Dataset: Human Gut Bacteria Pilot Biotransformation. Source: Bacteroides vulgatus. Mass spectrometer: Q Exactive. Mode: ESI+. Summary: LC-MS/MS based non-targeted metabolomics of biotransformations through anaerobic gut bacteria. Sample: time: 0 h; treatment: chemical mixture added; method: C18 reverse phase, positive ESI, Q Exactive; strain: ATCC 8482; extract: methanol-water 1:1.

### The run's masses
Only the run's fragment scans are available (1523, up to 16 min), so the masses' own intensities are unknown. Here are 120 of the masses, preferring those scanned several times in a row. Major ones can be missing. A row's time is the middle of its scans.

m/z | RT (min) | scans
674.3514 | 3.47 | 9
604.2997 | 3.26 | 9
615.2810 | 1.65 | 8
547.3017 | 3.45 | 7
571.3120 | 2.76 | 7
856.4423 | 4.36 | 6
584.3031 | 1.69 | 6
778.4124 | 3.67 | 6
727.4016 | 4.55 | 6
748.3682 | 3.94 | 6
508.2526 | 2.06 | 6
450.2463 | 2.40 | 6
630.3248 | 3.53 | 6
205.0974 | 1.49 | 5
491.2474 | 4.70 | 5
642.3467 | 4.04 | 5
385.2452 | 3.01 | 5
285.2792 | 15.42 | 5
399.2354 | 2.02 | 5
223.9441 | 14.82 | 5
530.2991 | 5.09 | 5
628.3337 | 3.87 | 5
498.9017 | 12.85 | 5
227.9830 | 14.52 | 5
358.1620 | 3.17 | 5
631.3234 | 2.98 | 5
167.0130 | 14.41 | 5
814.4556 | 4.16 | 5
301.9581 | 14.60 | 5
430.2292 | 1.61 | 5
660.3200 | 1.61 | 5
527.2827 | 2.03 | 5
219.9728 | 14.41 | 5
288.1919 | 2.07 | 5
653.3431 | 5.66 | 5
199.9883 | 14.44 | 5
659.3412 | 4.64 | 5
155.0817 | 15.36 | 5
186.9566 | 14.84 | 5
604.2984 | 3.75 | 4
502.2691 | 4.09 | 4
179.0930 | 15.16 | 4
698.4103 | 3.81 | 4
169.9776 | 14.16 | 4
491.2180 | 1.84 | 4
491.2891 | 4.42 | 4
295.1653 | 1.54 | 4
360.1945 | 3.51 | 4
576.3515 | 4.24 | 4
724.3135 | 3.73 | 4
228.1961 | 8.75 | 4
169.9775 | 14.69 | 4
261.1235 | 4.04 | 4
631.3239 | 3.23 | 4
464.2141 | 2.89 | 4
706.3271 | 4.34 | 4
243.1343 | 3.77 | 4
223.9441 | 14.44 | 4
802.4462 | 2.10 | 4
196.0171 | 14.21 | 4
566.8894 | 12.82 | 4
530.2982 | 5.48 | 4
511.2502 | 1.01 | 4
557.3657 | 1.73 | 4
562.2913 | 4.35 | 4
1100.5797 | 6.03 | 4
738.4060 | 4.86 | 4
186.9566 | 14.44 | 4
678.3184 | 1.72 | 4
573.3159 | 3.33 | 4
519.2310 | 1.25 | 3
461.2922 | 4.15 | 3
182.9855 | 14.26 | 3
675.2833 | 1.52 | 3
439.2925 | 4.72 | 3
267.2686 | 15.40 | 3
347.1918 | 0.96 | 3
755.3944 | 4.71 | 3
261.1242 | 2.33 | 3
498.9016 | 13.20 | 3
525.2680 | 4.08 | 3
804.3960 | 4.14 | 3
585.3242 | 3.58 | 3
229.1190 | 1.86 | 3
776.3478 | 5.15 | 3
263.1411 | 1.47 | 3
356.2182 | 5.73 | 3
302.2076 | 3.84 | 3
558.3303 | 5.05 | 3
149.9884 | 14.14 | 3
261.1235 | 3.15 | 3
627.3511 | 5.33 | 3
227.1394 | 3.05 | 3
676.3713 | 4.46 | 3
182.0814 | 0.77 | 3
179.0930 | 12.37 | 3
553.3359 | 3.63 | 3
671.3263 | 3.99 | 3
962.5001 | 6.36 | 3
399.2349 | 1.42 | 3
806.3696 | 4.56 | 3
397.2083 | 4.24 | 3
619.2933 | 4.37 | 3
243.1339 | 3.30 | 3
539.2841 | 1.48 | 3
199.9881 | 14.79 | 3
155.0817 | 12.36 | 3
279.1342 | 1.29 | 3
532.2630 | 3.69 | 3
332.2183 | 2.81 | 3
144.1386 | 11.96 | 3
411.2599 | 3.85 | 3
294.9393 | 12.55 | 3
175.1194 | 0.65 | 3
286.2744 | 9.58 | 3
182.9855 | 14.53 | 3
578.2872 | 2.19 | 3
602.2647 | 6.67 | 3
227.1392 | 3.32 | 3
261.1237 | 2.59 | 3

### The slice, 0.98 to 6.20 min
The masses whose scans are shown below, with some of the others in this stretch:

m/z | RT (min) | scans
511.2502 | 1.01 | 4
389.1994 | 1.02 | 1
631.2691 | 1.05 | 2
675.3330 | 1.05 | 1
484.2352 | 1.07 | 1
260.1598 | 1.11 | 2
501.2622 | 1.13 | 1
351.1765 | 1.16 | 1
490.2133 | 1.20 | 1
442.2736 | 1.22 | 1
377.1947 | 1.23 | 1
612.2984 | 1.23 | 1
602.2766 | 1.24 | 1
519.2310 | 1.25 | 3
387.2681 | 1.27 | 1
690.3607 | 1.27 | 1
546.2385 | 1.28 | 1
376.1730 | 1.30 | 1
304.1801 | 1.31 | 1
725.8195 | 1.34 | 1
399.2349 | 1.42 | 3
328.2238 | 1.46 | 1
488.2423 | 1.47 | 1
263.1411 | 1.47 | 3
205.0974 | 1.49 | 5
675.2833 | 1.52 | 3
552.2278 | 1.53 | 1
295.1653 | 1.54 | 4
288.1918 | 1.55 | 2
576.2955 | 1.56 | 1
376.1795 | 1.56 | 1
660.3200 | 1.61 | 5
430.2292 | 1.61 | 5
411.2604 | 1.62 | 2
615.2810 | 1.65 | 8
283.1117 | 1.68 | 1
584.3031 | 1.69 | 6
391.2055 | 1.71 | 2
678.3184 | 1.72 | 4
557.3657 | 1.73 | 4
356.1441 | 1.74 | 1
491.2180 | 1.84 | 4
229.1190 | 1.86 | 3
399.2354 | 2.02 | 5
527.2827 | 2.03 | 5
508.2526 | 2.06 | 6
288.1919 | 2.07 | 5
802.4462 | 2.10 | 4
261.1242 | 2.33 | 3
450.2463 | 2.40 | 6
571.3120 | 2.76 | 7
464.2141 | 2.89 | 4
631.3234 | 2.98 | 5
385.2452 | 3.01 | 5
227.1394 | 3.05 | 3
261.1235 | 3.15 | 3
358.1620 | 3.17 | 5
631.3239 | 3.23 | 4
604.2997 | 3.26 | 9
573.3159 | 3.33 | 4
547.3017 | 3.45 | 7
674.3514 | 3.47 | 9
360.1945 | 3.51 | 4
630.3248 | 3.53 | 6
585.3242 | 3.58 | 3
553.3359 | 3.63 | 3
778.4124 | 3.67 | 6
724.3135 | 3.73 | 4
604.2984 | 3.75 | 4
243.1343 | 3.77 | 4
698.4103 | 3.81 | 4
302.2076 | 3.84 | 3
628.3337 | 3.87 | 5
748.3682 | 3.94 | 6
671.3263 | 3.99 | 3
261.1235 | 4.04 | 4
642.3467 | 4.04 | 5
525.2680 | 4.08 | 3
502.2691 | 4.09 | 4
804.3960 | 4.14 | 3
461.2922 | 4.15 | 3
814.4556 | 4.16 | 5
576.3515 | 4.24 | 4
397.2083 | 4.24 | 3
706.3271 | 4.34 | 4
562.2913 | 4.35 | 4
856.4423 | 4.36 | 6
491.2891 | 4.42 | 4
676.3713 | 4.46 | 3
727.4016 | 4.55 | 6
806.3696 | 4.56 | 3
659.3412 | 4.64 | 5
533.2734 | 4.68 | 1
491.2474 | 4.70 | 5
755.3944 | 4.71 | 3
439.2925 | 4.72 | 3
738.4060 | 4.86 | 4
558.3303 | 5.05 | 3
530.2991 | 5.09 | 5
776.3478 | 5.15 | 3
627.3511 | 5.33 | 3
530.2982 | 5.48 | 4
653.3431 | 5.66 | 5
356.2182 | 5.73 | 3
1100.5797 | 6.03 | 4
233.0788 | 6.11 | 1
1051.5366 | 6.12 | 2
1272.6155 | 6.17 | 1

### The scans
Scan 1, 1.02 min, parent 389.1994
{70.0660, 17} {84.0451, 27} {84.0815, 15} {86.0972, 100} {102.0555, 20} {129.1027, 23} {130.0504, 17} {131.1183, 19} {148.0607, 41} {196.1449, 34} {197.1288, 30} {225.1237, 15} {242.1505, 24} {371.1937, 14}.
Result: Low-mass fragments fit 131.1183 C6H15N2O+, 130.0504 C5H8NO3+, 129.1027 C6H13N2O+, 102.0555 C4H8NO2+, 86.0972 C5H12N+, 84.0815 C5H10N+, 84.0451 C4H6NO+, 70.0660 C4H8N+. Often a marker: 86.0972 (leucine or isoleucine immonium), 84.0451 (glutamate or glutamine fragment), 70.0660 (proline immonium); isomers are possible.

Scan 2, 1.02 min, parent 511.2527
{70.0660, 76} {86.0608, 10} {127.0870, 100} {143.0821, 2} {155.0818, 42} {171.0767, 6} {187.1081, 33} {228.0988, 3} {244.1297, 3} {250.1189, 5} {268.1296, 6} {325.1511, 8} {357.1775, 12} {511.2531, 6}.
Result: Tentatively CC(NC(=O)C1CCCN1C(=O)CNC(=O)C1CC(O)CN1C(=O)C1CCCN1C(=O)CN)C(=O)O or a related isomer (C22H34N6O8, [M+H]+). Confidence 0.65. Class: Polypeptides.
Peaks: 70.0660 C4H8N+; 86.0608 C4H8NO+; 127.0870 C6H11N2O+; 155.0818 C7H11N2O2+; 171.0767 C7H11N2O3+; 187.1081 C8H15N2O3+; 250.1189 C12H16N3O3+; 268.1296 C12H18N3O4+; 325.1511 C14H21N4O5+; 357.1775 C15H25N4O6+; 511.2531 C22H35N6O8+ precursor

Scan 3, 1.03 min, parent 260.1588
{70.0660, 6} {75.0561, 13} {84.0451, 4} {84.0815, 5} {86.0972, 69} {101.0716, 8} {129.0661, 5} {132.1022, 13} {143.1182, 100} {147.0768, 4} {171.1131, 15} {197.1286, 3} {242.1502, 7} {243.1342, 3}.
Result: Low-mass fragments fit 143.1182 C7H15N2O+, 132.1022 C6H14NO2+, 86.0972 C5H12N+, 75.0561 C2H7N2O+. Often a marker: 86.0972 (leucine or isoleucine immonium); isomers are possible.

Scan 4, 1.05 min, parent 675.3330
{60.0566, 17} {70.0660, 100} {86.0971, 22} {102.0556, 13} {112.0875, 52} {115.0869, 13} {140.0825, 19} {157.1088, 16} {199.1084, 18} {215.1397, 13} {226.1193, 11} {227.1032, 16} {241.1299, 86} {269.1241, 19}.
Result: Tentatively CC(C)CC(NC(=O)C(CCC(=O)O)NC(=O)C(N)CCCN=C(N)N)C(=O)NC(CCC(=O)O)C(=O)NC(CCC(=O)O)C(=O)O or a related isomer (C27H46N8O12, [M+H]+). Confidence 0.50. Class: Polypeptides.
Peaks: 70.0660 C4H8N+; 86.0971 C5H12N+; 102.0556 C4H8NO2+; 112.0875 C5H10N3+; 115.0869 C5H11N2O+; 140.0825 C6H10N3O+; 157.1088 C6H13N4O+; 199.1084 C9H15N2O3+; 215.1397 C10H19N2O3+; 226.1193 C10H16N3O3+; 227.1032 C10H15N2O4+

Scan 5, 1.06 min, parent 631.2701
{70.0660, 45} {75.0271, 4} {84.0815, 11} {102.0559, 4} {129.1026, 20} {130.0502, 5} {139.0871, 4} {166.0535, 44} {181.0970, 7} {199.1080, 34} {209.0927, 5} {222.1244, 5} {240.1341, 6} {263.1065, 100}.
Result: Low-mass fragments fit 129.1026 C6H13N2O+, 84.0815 C5H10N+, 70.0660 C4H8N+. Often a marker: 70.0660 (proline immonium); isomers are possible.

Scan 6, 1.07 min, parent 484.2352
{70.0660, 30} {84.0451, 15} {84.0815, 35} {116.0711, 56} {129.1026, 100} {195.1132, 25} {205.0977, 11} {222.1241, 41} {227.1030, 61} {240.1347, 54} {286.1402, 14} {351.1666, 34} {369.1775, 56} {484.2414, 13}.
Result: Low-mass fragments fit 129.1026 C6H13N2O+, 116.0711 C5H10NO2+, 84.0815 C5H10N+, 84.0451 C4H6NO+, 70.0660 C4H8N+. Often a marker: 84.0815 (lysine or pipecolate immonium), 70.0660 (proline immonium); isomers are possible.

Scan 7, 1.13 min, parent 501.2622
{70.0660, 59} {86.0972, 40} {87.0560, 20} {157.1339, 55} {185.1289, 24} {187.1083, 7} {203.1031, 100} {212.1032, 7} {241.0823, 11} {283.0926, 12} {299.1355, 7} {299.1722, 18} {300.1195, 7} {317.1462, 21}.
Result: Low-mass fragments fit 157.1339 C8H17N2O+, 87.0560 C3H7N2O+, 86.0972 C5H12N+, 70.0660 C4H8N+. Often a marker: 86.0972 (leucine or isoleucine immonium), 70.0660 (proline immonium); isomers are possible.

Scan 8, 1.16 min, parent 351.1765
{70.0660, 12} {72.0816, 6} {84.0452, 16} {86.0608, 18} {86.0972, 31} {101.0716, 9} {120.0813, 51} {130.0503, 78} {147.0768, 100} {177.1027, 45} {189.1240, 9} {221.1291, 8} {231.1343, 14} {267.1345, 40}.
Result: Ion C14H27N2O8+, likely [M+H]+ of C14H26N2O8; structure open. Confidence 0.88. Class: Carboxylic acids and derivatives. This scan alone may not settle the call.
Peaks: 70.0660 C4H8N+; 72.0816 C4H10N+; 84.0452 C4H6NO+; 86.0608 C4H8NO+; 86.0972 C5H12N+; 101.0716 C4H9N2O+; 120.0813 C8H10N+; 130.0503 C5H8NO3+; 147.0768 C5H11N2O3+; 177.1027 C10H13N2O+; 189.1240 C8H17N2O3+; 221.1291 C12H17N2O2+; 231.1343 C10H19N2O4+; 267.1345 C13H19N2O4+

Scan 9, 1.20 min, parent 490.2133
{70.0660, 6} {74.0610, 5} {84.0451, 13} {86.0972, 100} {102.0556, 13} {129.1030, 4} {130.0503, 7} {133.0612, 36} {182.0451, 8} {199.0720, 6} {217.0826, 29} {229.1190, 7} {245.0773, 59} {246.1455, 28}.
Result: Reads as magnesium adduct ion (MgC18H34N4O10+). Confidence 0.54.

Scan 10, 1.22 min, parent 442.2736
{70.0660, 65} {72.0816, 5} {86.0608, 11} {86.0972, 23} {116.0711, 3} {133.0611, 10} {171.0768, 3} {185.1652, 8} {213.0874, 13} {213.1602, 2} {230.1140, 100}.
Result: Formula candidates: C22H40N3O4S+, score 0.57. The first would be C22H39N3O4S as [M+H]+. If C22H40N3O4S+: fragment formulas: 230.1140 C9H16N3O4+, 213.0874 C9H13N2O4+, 185.1652 C10H21N2O+, 133.0611 C4H9N2O3+, 86.0972 C5H12N+, 86.0608 C4H8NO+, 72.0816 C4H10N+, 70.0660 C4H8N+.

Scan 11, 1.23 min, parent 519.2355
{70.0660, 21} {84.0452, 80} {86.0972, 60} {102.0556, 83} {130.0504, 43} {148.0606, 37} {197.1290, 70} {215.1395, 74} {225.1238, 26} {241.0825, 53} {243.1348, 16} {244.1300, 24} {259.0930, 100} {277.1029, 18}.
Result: Formula candidates: C26H35N2O9+, score 0.10. Low-mass fragments fit 130.0504 C5H8NO3+, 102.0556 C4H8NO2+, 86.0972 C5H12N+, 84.0452 C4H6NO+, 70.0660 C4H8N+. Often a marker: 86.0972 (leucine or isoleucine immonium), 84.0452 (glutamate or glutamine fragment), 70.0660 (proline immonium); isomers are possible.

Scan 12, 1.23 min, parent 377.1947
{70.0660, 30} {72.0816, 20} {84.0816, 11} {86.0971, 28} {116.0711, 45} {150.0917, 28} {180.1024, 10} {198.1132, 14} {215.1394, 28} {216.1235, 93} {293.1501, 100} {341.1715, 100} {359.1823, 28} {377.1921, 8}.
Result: Ion C16H29N2O8+, likely [M+H]+ of C16H28N2O8; structure open. Confidence 0.90. Class: Carboxylic acids and derivatives.
Structure candidates for C16H28N2O8 [M+H]+, most likely first: CC(C)C(NCC(=O)C(O)C(O)C(O)CO)C(=O)N1CCCC1C(=O)O (in silico), p=0.09; CC(C)C(NCC1(O)OC(CO)C(O)C1O)C(=O)N1CCCC1C(=O)O (in silico), p=0.05; other, p=0.86
Peaks: 70.0660 C4H8N+; 72.0816 C4H10N+; 84.0816 C5H10N+; 86.0971 C5H12N+; 116.0711 C5H10NO2+; 150.0917 C9H12NO+; 180.1024 C10H14NO2+; 198.1132 C10H16NO3+; 215.1394 C10H19N2O3+; 216.1235 C10H18NO4+; 293.1501 C15H21N2O4+; 341.1715 C16H25N2O6+; 359.1823 C16H27N2O7+; 377.1921 C16H29N2O8+ precursor

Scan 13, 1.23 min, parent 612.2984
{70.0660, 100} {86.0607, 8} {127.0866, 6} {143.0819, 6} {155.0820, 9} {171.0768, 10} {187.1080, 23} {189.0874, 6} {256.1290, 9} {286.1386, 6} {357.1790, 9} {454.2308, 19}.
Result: Ion C26H42N7O10+, likely [M+H]+ of C26H41N7O10; structure open. Confidence 0.81. Class: Polypeptides.
Peaks: 70.0660 C4H8N+; 86.0607 C4H8NO+; 127.0866 C6H11N2O+; 143.0819 C6H11N2O2+; 155.0820 C7H11N2O2+; 171.0768 C7H11N2O3+; 187.1080 C8H15N2O3+; 189.0874 C7H13N2O4+; 256.1290 C11H18N3O4+; 454.2308 C20H32N5O7+

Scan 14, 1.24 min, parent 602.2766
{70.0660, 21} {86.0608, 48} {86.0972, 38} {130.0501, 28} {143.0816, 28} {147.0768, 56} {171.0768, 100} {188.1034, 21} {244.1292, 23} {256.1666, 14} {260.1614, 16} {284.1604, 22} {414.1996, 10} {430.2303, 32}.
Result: Low-mass fragments fit 171.0768 C7H11N2O3+, 147.0768 C5H11N2O3+, 143.0816 C6H11N2O2+, 130.0501 C5H8NO3+, 86.0972 C5H12N+, 86.0608 C4H8NO+, 70.0660 C4H8N+. Often a marker: 86.0972 (leucine or isoleucine immonium), 70.0660 (proline immonium); isomers are possible.

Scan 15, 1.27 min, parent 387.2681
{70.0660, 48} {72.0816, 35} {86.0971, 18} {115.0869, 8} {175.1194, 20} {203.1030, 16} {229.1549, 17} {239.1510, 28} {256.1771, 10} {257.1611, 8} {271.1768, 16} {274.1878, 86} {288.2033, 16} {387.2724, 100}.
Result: Low-mass fragments fit 115.0869 C5H11N2O+, 86.0971 C5H12N+, 72.0816 C4H10N+, 70.0660 C4H8N+. Often a marker: 86.0971 (leucine or isoleucine immonium), 70.0660 (proline immonium); isomers are possible.

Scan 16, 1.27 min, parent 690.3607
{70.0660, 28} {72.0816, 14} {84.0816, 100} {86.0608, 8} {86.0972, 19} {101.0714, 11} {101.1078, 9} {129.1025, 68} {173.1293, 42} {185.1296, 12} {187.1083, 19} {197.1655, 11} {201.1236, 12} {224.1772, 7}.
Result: Formula candidates: C35H52N3O11+, score 0.11. Low-mass fragments fit 173.1293 C8H17N2O2+, 129.1025 C6H13N2O+, 101.1078 C5H13N2+, 101.0714 C4H9N2O+, 86.0972 C5H12N+, 86.0608 C4H8NO+, 84.0816 C5H10N+, 72.0816 C4H10N+, 70.0660 C4H8N+. Often a marker: 86.0972 (leucine or isoleucine immonium), 84.0816 (lysine or pipecolate immonium), 70.0660 (proline immonium); isomers are possible.

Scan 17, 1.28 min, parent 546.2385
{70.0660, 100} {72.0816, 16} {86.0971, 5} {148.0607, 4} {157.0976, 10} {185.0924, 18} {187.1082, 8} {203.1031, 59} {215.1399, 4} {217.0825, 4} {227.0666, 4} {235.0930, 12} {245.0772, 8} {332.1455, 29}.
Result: Low-mass fragments fit 157.0976 C7H13N2O2+, 72.0816 C4H10N+, 70.0660 C4H8N+. Often a marker: 70.0660 (proline immonium); isomers are possible.

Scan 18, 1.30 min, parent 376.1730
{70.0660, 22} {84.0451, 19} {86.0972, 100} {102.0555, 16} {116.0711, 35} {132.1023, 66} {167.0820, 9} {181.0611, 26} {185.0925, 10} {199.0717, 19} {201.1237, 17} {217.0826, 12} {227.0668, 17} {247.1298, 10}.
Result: Tentatively Glu-Asp-Ile, CCC(C)C(NC(=O)C(CC(=O)O)NC(=O)C(N)CCC(=O)O)C(=O)O or a related isomer (C15H25N3O8, [M+H]+). Confidence 0.51. Class: Polypeptides.
Structure candidates for C15H25N3O8 [M+H]+, most likely first: Glu-Asp-Ile, CCC(C)C(NC(=O)C(CC(=O)O)NC(=O)C(N)CCC(=O)O)C(=O)O, p=0.27; Glu-Asp-Leu, CC(C)CC(NC(=O)C(CC(=O)O)NC(=O)C(N)CCC(=O)O)C(=O)O, p=0.08; other, p=0.65
Peaks: 70.0660 C4H8N+; 84.0451 C4H6NO+; 86.0972 C5H12N+; 102.0555 C4H8NO2+; 116.0711 C5H10NO2+; 132.1023 C6H14NO2+; 167.0820 C8H11N2O2+; 181.0611 C8H9N2O3+; 185.0925 C8H13N2O3+; 199.0717 C8H11N2O4+; 201.1237 C9H17N2O3+; 217.0826 C8H13N2O5+; 227.0668 C9H11N2O5+; 247.1298 C10H19N2O5+

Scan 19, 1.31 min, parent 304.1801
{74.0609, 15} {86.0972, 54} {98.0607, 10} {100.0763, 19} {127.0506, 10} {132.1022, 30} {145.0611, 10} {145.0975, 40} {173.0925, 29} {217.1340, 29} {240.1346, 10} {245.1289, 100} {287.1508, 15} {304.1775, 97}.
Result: Low-mass fragments fit 145.0975 C6H13N2O2+, 132.1022 C6H14NO2+, 127.0506 C5H7N2O2+, 100.0763 C5H10NO+, 98.0607 C5H8NO+, 86.0972 C5H12N+, 74.0609 C3H8NO+. Often a marker: 86.0972 (leucine or isoleucine immonium); isomers are possible.

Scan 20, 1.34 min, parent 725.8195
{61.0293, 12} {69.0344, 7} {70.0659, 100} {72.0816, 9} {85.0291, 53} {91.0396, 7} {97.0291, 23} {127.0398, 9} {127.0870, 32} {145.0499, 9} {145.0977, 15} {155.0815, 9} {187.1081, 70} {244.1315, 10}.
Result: Low-mass fragments fit 145.0977 C6H13N2O2+, 127.0870 C6H11N2O+, 127.0398 C6H7O3+, 97.0291 C5H5O2+, 91.0396 C3H7O3+, 85.0291 C4H5O2+, 72.0816 C4H10N+, 70.0659 C4H8N+, 61.0293 C2H5O2+. Often a marker: 70.0659 (proline immonium); isomers are possible.

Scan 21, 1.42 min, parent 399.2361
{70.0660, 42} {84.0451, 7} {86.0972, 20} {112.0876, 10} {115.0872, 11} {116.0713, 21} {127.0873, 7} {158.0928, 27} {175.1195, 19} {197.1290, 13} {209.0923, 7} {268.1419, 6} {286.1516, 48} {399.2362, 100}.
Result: Reads as magnesium adduct ion (MgC18H35N2O6+). Confidence 0.51.

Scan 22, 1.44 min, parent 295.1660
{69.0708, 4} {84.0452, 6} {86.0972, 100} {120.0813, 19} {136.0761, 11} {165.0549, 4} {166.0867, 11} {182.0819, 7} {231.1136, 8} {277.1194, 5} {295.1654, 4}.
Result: Tentatively H-Leu-Tyr-OH, CC(C)CC(N)C(=O)NC(Cc1ccc(O)cc1)C(=O)O or a related isomer (C15H22N2O4, [M+H]+). Confidence 0.56. Class: Carboxylic acids and derivatives.
Peaks: 84.0452 C4H6NO+; 86.0972 C5H12N+; 120.0813 C8H10N+; 136.0761 C8H10NO+; 166.0867 C9H12NO2+; 182.0819 C9H12NO3+; 231.1136 C13H15N2O2+; 295.1654 C15H23N2O4+ precursor

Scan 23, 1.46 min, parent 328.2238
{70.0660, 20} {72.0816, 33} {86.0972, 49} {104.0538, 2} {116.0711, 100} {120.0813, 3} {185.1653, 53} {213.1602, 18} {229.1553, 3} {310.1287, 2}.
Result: Ion C16H30N3O4+, likely [M+H]+ of C16H29N3O4; structure open. Confidence 0.99.
Structure candidates for C16H29N3O4 [M+H]+, most likely first: Ile-Val-Pro, CCC(C)C(N)C(=O)NC(C(=O)N1CCCC1C(=O)O)C(C)C, p=0.10; Val-Ile-Pro, CCC(C)C(NC(=O)C(N)C(C)C)C(=O)N1CCCC1C(=O)O, p=0.08; Leu-Val-Pro, CC(C)CC(N)C(=O)NC(C(=O)N1CCCC1C(=O)O)C(C)C, p=0.06; Val-Leu-Pro, CC(C)CC(NC(=O)C(N)C(C)C)C(=O)N1CCCC1C(=O)O, p=0.04; other, p=0.72
Peaks: 70.0660 C4H8N+; 72.0816 C4H10N+; 86.0972 C5H12N+; 116.0711 C5H10NO2+; 185.1653 C10H21N2O+; 213.1602 C11H21N2O2+

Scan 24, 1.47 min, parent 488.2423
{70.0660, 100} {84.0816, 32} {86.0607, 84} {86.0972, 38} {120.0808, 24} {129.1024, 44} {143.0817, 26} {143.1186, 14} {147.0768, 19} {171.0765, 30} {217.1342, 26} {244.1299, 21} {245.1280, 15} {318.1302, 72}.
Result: Formula candidates: C22H38N3O7S+, score 0.11. Low-mass fragments fit 171.0765 C7H11N2O3+, 147.0768 C5H11N2O3+, 143.1186 C7H15N2O+, 143.0817 C6H11N2O2+, 129.1024 C6H13N2O+, 120.0808 C8H10N+, 86.0972 C5H12N+, 86.0607 C4H8NO+, 84.0816 C5H10N+, 70.0660 C4H8N+. Often a marker: 120.0808 (phenylalanine immonium), 86.0972 (leucine or isoleucine immonium), 84.0816 (lysine or pipecolate immonium); isomers are possible.

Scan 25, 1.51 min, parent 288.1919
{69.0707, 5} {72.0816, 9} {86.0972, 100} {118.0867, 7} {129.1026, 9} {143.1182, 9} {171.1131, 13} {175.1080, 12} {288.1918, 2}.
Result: Tentatively Ile-Gly-Val, CCC(C)C(N)C(=O)NCC(=O)NC(C(=O)O)C(C)C or a related isomer (C13H25N3O4, [M+H]+). Confidence 0.57. Class: Polypeptides.
Peaks: 69.0707 C5H9+; 72.0816 C4H10N+; 86.0972 C5H12N+; 118.0867 C5H12NO2+; 129.1026 C6H13N2O+; 143.1182 C7H15N2O+; 171.1131 C8H15N2O2+; 175.1080 C7H15N2O3+; 288.1918 C13H26N3O4+ precursor

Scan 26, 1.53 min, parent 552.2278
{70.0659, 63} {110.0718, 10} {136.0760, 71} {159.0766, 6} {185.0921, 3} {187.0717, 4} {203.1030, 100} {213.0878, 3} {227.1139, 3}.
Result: Tentatively CC(NC(=O)C(N)CC(=O)O)C(=O)NC(Cc1ccc(O)cc1)C(=O)N1CCCC1C(=O)NC(CO)C(=O)O or a related isomer (C24H33N5O10, [M+H]+). Confidence 0.52. Class: Polypeptides.
Structure candidates for C24H33N5O10 [M+H]+, most likely first: CC(NC(=O)C(N)CC(=O)O)C(=O)NC(Cc1ccc(O)cc1)C(=O)N1CCCC1C(=O)NC(CO)C(=O)O, p=0.24; NCC(=O)NC(CCC(=O)O)C(=O)NC(Cc1ccc(O)cc1)C(=O)N1CCCC1C(=O)NC(CO)C(=O)O (in silico), p=0.03; other, p=0.73
Peaks: 70.0659 C4H8N+; 110.0718 C5H8N3+; 136.0760 C8H10NO+; 159.0766 C6H11N2O3+; 203.1030 C8H15N2O4+

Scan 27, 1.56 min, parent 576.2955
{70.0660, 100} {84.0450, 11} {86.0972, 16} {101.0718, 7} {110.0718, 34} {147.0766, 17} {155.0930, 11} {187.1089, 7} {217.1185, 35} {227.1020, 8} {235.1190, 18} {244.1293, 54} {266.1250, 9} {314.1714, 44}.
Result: Low-mass fragments fit 155.0930 C6H11N4O+, 147.0766 C5H11N2O3+, 110.0718 C5H8N3+, 101.0718 C4H9N2O+, 86.0972 C5H12N+, 84.0450 C4H6NO+, 70.0660 C4H8N+. Often a marker: 110.0718 (histidine immonium), 86.0972 (leucine or isoleucine immonium), 70.0660 (proline immonium); isomers are possible.

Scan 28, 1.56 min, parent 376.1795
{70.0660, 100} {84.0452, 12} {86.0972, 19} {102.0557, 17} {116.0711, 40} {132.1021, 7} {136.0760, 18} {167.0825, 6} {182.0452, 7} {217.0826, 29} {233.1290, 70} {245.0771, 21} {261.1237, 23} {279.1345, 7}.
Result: Low-mass fragments fit 136.0760 C8H10NO+, 132.1021 C6H14NO2+, 116.0711 C5H10NO2+, 102.0557 C4H8NO2+, 86.0972 C5H12N+, 84.0452 C4H6NO+, 70.0660 C4H8N+. Often a marker: 136.0760 (tyrosine immonium), 86.0972 (leucine or isoleucine immonium), 70.0660 (proline immonium); isomers are possible.

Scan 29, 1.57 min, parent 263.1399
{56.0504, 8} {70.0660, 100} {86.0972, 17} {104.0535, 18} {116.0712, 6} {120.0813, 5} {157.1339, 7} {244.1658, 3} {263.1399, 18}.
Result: Tentatively Prolylyphenylalanine, O=C(O)C(Cc1ccccc1)NC(=O)C1CCCN1 or a related isomer (C14H18N2O3, [M+H]+). Confidence 0.67. Class: Carboxylic acids and derivatives. This scan alone may not settle the call.
Peaks: 56.0504 C3H6N+; 70.0660 C4H8N+; 86.0972 C5H12N+; 116.0712 C5H10NO2+; 120.0813 C8H10N+; 263.1399 C14H19N2O3+ precursor

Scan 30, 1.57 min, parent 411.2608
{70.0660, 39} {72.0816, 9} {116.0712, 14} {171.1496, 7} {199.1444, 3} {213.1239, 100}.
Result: [M+H]+ of C20H34N4O5; probably CC(C)C(N)C(=O)NC(C(=O)N1CCCC1C(=O)N1CCCC1C(=O)O)C(C)C or a near isomer. Confidence 0.76. Class: Polypeptides.
Peaks: 70.0660 C4H8N+; 72.0816 C4H10N+; 116.0712 C5H10NO2+; 171.1496 C9H19N2O+; 213.1239 C10H17N2O3+

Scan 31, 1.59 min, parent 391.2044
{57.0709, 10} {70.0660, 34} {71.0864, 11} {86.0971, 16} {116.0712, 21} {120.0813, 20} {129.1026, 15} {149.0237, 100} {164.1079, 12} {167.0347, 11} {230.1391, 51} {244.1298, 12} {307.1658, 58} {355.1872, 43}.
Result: Low-mass fragments fit 164.1079 C10H14NO+, 129.1026 C6H13N2O+, 120.0813 C8H10N+, 116.0712 C5H10NO2+, 86.0971 C5H12N+, 71.0864 C5H11+, 70.0660 C4H8N+. Often a marker: 120.0813 (phenylalanine immonium), 86.0971 (leucine or isoleucine immonium), 70.0660 (proline immonium); isomers are possible.

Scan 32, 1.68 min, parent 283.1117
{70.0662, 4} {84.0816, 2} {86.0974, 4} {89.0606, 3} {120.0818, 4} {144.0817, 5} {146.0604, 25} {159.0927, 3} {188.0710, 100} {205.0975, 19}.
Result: Formula candidates: C13H19N2O3S+, score 0.59. The first would be C13H18N2O3S as [M+H]+. If C13H19N2O3S+: peaks explained: 205.0975 C11H13N2O2+, 188.0710 C11H10NO2+, 146.0604 C9H8NO+, 144.0817 C10H10N+.

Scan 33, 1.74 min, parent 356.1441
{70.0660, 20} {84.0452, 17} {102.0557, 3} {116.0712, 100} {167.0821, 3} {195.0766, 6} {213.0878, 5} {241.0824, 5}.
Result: Ion C15H22N3O7+, likely [M+H]+ of C15H21N3O7; structure open. Confidence 0.73.
Structure candidates, most likely first: Glu-Glu-Pro, NC(CCC(=O)O)C(=O)NC(CCC(=O)O)C(=O)N1CCCC1C(=O)O as [M+H-H2O]+, p=0.18; O=C(O)CCC(NC(=O)C1CCC(=O)N1)C(=O)N1CCCC1C(=O)O as [M+H]+ (in silico), p=0.13; other, p=0.69
Peaks: 70.0660 C4H8N+; 84.0452 C4H6NO+; 116.0712 C5H10NO2+; 195.0766 C9H11N2O3+; 213.0878 C9H13N2O4+; 241.0824 C10H13N2O5+

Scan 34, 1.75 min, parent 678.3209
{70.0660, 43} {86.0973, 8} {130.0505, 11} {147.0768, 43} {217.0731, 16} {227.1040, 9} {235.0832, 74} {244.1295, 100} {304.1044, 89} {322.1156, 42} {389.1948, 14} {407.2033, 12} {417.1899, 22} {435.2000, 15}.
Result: Tentative composition C29H44N9O10+. Confidence 0.85. Class: Polypeptides.
Peaks: 70.0660 C4H8N+; 86.0973 C5H12N+; 130.0505 C5H8NO3+; 147.0768 C5H11N2O3+; 217.0731 C10H9N4O2+; 235.0832 C10H11N4O3+; 244.1295 C10H18N3O4+; 389.1948 C18H25N6O4+; 417.1899 C19H25N6O5+

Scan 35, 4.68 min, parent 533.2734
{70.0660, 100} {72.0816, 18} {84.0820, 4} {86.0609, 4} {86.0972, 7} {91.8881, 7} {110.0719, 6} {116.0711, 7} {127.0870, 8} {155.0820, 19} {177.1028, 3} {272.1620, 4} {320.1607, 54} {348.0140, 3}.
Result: Ion C25H37N6O7+, likely [M+H]+ of C25H36N6O7; structure open. This scan alone may not settle the call. Confidence 0.74.
Peaks: 70.0660 C4H8N+; 72.0816 C4H10N+; 86.0609 C4H8NO+; 86.0972 C5H12N+; 110.0719 C5H8N3+; 116.0711 C5H10NO2+; 127.0870 C6H11N2O+; 155.0820 C7H11N2O2+; 272.1620 C12H22N3O4+; 320.1607 C16H22N3O4+

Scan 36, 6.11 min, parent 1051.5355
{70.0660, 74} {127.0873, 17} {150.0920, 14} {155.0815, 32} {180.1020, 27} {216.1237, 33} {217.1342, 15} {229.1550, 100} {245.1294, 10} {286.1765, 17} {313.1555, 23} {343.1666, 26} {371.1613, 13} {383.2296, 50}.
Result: Ion C52H75N8O15+, likely [M+H]+ of C52H74N8O15; structure open. Confidence 0.81. Class: Carboxylic acids and derivatives.
Peaks: 70.0660 C4H8N+; 127.0873 C6H11N2O+; 150.0920 C9H12NO+; 155.0815 C7H11N2O2+; 180.1020 C10H14NO2+; 216.1237 C10H18NO4+; 217.1342 C13H17N2O+; 229.1550 C11H21N2O3+; 245.1294 C14H17N2O2+; 286.1765 C13H24N3O4+; 313.1555 C18H21N2O3+

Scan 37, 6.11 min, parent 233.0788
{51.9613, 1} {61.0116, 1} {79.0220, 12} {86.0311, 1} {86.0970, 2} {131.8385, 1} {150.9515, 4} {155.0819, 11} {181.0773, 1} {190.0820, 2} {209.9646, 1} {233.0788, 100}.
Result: Low-mass fragments fit 155.0819 C7H11N2O2+, 86.0970 C5H12N+.

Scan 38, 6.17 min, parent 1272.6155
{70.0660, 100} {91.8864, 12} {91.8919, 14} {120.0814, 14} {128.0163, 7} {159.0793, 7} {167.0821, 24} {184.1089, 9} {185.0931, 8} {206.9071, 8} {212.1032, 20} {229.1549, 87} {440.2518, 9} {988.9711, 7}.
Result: Low-mass fragments fit 167.0821 C8H11N2O2+, 120.0814 C8H10N+, 70.0660 C4H8N+. Often a marker: 70.0660 (proline immonium); isomers are possible.

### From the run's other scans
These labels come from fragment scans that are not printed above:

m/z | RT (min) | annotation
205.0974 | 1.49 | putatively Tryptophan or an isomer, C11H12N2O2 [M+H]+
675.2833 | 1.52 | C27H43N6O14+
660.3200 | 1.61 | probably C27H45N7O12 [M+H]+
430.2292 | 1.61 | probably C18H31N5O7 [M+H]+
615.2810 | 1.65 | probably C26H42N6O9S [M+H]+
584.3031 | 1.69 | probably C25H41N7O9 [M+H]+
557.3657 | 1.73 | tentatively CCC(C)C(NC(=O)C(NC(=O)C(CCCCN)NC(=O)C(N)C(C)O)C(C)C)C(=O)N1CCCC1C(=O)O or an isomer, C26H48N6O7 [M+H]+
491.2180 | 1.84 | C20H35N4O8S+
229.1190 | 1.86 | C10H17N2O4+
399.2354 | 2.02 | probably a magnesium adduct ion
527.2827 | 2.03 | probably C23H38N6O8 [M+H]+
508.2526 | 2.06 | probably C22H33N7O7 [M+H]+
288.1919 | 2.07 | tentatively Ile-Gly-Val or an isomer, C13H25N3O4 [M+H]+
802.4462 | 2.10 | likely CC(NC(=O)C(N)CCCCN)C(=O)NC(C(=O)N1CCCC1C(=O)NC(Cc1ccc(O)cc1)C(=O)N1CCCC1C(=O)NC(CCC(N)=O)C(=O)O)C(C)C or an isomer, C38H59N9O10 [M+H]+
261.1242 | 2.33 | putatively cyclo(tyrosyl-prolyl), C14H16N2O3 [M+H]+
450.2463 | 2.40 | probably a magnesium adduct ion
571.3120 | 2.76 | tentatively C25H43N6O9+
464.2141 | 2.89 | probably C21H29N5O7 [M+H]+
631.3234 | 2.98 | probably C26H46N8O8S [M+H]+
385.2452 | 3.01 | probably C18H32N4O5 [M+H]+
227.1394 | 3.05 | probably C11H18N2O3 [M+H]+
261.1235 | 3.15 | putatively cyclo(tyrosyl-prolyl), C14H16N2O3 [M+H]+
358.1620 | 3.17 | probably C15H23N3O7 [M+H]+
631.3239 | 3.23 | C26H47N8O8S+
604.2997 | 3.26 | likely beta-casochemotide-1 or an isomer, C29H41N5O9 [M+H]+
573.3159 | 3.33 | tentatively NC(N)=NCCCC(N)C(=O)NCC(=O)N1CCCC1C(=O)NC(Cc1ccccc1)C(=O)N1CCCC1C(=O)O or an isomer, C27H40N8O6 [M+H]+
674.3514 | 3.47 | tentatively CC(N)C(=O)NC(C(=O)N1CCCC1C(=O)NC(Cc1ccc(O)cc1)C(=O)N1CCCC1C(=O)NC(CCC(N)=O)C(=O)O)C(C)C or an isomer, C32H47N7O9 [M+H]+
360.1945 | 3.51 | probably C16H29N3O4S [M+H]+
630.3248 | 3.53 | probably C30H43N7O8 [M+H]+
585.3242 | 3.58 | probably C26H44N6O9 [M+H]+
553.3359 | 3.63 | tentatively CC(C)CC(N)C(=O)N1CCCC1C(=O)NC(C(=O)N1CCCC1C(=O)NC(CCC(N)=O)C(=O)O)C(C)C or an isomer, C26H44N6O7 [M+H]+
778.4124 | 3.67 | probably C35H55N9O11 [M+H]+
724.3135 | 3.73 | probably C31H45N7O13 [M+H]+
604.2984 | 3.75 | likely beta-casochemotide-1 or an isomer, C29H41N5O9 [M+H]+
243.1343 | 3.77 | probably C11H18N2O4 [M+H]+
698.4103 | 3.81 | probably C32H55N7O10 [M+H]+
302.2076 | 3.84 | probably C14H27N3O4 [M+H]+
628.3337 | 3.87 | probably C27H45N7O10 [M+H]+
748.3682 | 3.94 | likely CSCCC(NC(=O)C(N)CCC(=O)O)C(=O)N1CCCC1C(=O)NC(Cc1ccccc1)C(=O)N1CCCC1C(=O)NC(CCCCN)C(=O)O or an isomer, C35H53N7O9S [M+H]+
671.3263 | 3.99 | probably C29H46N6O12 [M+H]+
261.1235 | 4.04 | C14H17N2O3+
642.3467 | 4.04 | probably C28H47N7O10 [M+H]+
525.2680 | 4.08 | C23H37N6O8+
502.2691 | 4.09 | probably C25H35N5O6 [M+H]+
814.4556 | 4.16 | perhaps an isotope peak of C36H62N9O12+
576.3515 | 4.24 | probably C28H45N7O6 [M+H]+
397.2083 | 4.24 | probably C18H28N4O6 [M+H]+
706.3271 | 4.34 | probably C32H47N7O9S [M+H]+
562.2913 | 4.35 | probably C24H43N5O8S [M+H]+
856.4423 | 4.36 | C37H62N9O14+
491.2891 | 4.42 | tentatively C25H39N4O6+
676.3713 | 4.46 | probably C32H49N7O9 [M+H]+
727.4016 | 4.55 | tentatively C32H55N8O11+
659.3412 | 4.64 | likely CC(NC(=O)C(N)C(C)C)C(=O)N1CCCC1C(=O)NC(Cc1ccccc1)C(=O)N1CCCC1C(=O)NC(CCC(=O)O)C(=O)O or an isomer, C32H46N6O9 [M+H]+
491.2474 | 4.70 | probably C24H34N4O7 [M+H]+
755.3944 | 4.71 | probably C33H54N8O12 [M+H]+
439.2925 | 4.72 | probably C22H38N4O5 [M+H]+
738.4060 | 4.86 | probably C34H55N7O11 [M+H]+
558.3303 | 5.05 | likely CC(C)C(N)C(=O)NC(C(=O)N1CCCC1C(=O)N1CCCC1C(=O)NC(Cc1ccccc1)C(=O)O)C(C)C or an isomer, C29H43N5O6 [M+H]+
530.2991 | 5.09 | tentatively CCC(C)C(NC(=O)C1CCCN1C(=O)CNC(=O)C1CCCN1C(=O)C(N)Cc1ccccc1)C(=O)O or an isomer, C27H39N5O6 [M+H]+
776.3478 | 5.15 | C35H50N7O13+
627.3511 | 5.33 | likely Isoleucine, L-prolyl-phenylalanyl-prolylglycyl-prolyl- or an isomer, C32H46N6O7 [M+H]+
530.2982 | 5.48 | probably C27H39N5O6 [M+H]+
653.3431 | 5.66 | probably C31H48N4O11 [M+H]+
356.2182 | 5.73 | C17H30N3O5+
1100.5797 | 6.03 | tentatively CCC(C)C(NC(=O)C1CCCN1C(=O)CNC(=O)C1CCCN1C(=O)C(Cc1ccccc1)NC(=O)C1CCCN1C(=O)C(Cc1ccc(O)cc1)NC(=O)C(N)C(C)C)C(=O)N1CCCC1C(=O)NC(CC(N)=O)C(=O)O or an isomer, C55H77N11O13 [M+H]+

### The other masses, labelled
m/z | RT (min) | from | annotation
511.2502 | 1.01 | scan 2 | tentatively CC(NC(=O)C1CCCN1C(=O)CNC(=O)C1CC(O)CN1C(=O)C1CCCN1C(=O)CN)C(=O)O or an isomer, C22H34N6O8 [M+H]+
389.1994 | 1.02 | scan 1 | no label
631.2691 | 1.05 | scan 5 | no label
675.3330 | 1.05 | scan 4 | tentatively CC(C)CC(NC(=O)C(CCC(=O)O)NC(=O)C(N)CCCN=C(N)N)C(=O)NC(CCC(=O)O)C(=O)NC(CCC(=O)O)C(=O)O or an isomer, C27H46N8O12 [M+H]+
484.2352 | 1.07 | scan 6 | no label
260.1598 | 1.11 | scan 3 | no label
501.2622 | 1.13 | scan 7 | no label
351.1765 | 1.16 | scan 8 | probably C14H26N2O8 [M+H]+
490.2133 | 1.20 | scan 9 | probably a magnesium adduct ion
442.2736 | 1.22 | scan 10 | no label
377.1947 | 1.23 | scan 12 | probably C16H28N2O8 [M+H]+
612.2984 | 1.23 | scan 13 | probably C26H41N7O10 [M+H]+
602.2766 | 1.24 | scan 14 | no label
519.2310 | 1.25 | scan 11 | no label
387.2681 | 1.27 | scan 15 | no label
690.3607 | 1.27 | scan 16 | no label
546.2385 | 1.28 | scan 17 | no label
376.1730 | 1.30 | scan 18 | tentatively Glu-Asp-Ile or an isomer, C15H25N3O8 [M+H]+
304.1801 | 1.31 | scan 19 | no label
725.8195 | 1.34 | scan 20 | no label
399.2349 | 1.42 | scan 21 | probably a magnesium adduct ion
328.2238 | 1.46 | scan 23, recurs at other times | probably C16H29N3O4 [M+H]+ (perhaps background, or a peak's tail)
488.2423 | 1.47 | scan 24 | no label
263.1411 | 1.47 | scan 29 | tentatively Prolylyphenylalanine or an isomer, C14H18N2O3 [M+H]+
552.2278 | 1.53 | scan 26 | tentatively CC(NC(=O)C(N)CC(=O)O)C(=O)NC(Cc1ccc(O)cc1)C(=O)N1CCCC1C(=O)NC(CO)C(=O)O or an isomer, C24H33N5O10 [M+H]+
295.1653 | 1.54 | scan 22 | tentatively H-Leu-Tyr-OH or an isomer, C15H22N2O4 [M+H]+
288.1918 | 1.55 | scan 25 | tentatively Ile-Gly-Val or an isomer, C13H25N3O4 [M+H]+
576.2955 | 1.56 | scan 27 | no label
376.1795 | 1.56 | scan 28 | no label
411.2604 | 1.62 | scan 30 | likely CC(C)C(N)C(=O)NC(C(=O)N1CCCC1C(=O)N1CCCC1C(=O)O)C(C)C or an isomer, C20H34N4O5 [M+H]+
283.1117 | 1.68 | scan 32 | no label
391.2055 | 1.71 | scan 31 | no label
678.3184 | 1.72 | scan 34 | tentatively C29H44N9O10+
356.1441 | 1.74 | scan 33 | probably C15H21N3O7 [M+H]+
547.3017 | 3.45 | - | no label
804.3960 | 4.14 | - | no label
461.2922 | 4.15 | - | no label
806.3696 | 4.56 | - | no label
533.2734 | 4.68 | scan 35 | probably C25H36N6O7 [M+H]+
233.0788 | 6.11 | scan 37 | no label
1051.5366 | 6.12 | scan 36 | probably C52H74N8O15 [M+H]+
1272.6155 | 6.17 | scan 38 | no label